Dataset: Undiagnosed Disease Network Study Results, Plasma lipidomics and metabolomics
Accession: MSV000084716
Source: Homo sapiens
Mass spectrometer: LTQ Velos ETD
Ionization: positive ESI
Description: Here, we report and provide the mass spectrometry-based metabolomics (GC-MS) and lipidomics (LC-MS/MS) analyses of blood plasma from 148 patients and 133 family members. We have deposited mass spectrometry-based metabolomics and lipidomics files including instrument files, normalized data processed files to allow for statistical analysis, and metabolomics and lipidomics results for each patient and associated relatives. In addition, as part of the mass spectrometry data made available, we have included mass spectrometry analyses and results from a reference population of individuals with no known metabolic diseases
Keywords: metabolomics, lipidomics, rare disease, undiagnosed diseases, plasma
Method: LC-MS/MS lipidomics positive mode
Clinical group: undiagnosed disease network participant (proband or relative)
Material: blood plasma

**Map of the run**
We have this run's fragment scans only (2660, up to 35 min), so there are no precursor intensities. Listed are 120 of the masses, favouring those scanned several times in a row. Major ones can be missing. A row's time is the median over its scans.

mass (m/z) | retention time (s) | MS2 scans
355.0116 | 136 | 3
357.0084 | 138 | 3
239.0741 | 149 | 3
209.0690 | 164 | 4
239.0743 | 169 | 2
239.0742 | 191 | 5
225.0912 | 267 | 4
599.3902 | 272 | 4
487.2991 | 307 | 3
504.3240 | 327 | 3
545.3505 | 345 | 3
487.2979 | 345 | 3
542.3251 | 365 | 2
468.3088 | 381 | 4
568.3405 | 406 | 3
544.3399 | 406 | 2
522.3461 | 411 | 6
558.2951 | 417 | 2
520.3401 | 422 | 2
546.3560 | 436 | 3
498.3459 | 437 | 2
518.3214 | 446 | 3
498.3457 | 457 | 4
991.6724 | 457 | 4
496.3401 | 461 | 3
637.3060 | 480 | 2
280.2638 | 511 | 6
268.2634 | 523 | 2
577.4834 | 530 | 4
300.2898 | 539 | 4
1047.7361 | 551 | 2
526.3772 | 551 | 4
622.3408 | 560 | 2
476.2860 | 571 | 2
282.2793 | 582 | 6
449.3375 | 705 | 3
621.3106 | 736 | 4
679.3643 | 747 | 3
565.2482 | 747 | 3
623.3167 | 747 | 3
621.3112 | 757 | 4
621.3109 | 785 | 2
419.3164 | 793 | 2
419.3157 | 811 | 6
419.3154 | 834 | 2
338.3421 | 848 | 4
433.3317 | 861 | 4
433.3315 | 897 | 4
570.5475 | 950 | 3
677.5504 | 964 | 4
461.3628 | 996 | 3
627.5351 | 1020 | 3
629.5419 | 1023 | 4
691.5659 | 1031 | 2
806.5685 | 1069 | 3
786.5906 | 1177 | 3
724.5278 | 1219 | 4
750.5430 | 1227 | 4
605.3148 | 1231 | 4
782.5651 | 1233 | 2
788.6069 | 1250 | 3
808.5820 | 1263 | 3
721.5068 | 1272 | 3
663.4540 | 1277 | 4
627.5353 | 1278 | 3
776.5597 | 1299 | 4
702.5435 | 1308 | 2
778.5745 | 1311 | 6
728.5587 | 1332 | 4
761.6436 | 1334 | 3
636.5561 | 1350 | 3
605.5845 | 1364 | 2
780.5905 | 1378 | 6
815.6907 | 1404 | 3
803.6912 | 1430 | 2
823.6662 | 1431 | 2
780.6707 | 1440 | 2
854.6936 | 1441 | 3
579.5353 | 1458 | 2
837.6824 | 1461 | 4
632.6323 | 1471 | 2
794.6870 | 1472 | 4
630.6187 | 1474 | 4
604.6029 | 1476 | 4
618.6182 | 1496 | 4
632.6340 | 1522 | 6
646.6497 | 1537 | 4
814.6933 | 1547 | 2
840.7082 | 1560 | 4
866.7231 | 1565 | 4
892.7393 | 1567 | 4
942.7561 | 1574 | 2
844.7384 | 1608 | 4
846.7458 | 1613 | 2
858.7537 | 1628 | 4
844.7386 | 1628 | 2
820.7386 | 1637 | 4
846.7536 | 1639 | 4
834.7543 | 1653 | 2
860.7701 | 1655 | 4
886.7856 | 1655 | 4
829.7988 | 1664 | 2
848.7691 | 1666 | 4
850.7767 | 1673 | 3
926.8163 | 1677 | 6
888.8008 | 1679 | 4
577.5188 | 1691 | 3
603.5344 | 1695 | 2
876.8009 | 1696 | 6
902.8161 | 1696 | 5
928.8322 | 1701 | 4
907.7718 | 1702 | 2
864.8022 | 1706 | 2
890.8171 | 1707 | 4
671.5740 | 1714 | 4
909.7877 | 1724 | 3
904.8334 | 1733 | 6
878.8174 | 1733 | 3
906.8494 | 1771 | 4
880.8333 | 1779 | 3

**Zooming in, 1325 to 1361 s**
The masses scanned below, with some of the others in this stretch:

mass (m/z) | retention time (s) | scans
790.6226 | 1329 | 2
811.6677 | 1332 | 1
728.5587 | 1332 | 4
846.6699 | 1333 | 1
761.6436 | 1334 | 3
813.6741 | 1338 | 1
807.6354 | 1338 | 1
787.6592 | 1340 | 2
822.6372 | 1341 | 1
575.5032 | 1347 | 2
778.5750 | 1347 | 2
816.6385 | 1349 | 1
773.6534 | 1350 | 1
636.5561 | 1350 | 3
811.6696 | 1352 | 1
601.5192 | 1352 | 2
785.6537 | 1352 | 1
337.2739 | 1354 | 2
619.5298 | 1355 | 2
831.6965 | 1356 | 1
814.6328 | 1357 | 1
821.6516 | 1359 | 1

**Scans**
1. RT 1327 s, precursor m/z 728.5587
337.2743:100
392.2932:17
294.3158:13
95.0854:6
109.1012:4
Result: Ion formula C41H79NO7P+; adduct and structure open.

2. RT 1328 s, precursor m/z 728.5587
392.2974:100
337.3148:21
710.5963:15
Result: Ion formula C41H79NO7P+; adduct and structure open. A better scan would help confirm this.

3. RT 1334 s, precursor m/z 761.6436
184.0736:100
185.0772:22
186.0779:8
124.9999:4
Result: Probably SM 38:1;O2, C43H87N2O6P, as [M+H]+. What was isolated is the M+2 isotope of that ion.

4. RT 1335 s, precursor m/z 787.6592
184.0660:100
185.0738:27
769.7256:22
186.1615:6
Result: Tentative composition C45H90N2O6P+. What was isolated is the M+2 isotope of that ion.

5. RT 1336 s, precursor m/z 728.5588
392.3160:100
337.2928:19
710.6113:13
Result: Tentative composition C41H79NO7P+.

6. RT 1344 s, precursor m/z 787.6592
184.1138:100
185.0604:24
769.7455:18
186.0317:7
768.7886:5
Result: Tentative composition C45H90N2O6P+. What was isolated is the M+2 isotope of that ion.

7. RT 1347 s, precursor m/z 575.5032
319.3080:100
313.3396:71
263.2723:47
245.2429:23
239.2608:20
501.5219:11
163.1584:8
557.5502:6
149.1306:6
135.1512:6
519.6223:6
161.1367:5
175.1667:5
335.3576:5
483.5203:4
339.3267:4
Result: Tentative composition C37H67O4+. A better scan would help confirm this.

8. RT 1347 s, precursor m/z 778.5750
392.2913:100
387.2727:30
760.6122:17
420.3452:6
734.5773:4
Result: Tentative composition C45H81NO7P+.

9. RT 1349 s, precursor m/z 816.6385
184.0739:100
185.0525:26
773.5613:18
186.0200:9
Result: A weak lead: PC 38:2, C46H88NO8P, [M+H]+. What was isolated is the M+2 isotope of that ion.

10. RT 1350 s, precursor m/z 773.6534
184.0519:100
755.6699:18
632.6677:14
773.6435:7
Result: Likely formula C44H89N2O6P ([M+H]+, ion C44H90N2O6P+).

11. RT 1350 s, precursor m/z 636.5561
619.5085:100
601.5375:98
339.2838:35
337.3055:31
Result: Ion formula C39H74NO5+; adduct and structure open. A better scan would help confirm this. Much of the strong signal is not assigned to this ion.

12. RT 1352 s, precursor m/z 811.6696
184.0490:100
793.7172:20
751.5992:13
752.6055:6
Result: Likely formula C47H91N2O6P ([M+H]+, ion C47H92N2O6P+). A better scan would help confirm this.

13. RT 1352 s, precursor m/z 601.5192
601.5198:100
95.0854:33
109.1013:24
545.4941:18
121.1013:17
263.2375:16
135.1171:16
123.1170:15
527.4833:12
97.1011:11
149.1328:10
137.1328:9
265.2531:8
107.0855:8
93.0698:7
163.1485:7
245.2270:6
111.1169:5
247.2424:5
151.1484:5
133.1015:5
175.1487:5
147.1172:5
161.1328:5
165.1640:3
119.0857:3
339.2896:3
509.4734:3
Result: Tentative composition C39H69O4+.

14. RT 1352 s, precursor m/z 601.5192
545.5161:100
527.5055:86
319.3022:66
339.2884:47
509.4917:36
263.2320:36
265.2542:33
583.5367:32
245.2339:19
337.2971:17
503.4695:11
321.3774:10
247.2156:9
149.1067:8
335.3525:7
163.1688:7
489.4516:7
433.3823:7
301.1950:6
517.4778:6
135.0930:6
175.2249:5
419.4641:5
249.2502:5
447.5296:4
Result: Tentative composition C39H69O4+.

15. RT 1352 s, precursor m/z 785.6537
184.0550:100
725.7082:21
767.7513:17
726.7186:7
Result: Tentative composition C45H90N2O6P+. A better scan would help confirm this. Much of the strong signal is not assigned to this ion.

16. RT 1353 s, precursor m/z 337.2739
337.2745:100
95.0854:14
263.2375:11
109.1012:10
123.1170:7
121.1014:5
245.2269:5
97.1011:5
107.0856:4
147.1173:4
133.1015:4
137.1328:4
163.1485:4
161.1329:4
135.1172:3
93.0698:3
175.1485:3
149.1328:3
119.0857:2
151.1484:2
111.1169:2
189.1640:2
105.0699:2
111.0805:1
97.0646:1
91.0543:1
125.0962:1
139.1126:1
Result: Ion formula C21H37O3+; adduct and structure open.

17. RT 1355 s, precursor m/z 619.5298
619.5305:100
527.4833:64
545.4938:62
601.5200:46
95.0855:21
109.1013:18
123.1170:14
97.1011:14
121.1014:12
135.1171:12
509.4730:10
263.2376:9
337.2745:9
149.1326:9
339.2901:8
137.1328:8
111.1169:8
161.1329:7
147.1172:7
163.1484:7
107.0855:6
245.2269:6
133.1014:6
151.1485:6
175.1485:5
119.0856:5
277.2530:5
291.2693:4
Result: Likely formula C39H70O5 ([M+H]+, ion C39H71O5+).

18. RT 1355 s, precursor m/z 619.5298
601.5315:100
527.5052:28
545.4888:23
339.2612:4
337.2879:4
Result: Tentative composition C39H71O5+. Much of the strong signal is not assigned to this ion.

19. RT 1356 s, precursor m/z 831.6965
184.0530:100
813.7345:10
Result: Likely formula C47H95N2O7P ([M+H]+, ion C47H96N2O7P+). A better scan would help confirm this.

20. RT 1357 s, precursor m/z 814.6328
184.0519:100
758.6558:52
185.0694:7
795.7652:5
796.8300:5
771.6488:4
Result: Likely formula C46H88NO8P ([M+H]+, ion C46H89NO8P+). A better scan would help confirm this.

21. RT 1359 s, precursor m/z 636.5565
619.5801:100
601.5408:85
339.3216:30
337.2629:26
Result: Comes out with scan 17, and together they fit one molecule, C39H70O5, as [M+H]+ there and [M+NH4]+ here. That would make the ion C39H74NO5+.

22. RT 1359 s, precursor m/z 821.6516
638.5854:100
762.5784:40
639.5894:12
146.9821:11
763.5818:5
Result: Likely formula C46H91N2O6P ([M+Na]+, ion C46H91N2NaO6P+).

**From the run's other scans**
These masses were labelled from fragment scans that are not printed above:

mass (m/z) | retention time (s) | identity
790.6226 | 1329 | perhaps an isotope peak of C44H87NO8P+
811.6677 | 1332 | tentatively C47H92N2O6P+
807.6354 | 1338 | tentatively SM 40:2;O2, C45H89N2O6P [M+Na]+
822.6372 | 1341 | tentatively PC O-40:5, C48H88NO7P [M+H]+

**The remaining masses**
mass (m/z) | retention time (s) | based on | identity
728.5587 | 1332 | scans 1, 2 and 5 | C41H79NO7P+
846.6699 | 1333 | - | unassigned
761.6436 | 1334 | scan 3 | perhaps an isotope peak of C43H88N2O6P+
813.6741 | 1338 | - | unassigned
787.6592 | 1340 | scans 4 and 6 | perhaps an isotope peak of C45H90N2O6P+
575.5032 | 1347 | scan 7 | tentatively C37H67O4+
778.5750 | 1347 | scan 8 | tentatively C45H81NO7P+
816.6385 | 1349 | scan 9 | perhaps an isotope peak of C46H89NO8P+
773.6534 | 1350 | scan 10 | probably C44H89N2O6P [M+H]+
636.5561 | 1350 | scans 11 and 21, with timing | probably [M+NH4]+ of the molecule that gives 619.5298 (C39H70O5)
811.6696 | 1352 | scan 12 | probably C47H91N2O6P [M+H]+
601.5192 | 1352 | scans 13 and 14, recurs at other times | tentatively C39H69O4+ (perhaps background, or a peak's tail)
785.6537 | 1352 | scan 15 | tentatively C45H90N2O6P+ (the spectrum may be mixed)
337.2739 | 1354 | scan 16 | C21H37O3+
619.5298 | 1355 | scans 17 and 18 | probably C39H70O5 [M+H]+
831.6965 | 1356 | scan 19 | probably C47H95N2O7P [M+H]+
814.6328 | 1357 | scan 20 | probably C46H88NO8P [M+H]+
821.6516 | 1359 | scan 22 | probably C46H91N2O6P [M+Na]+

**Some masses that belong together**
- At 1355 s, 2 masses probably come from one molecule, C39H70O5: 619.5298 [M+H]+ and 636.5561 [M+NH4]+.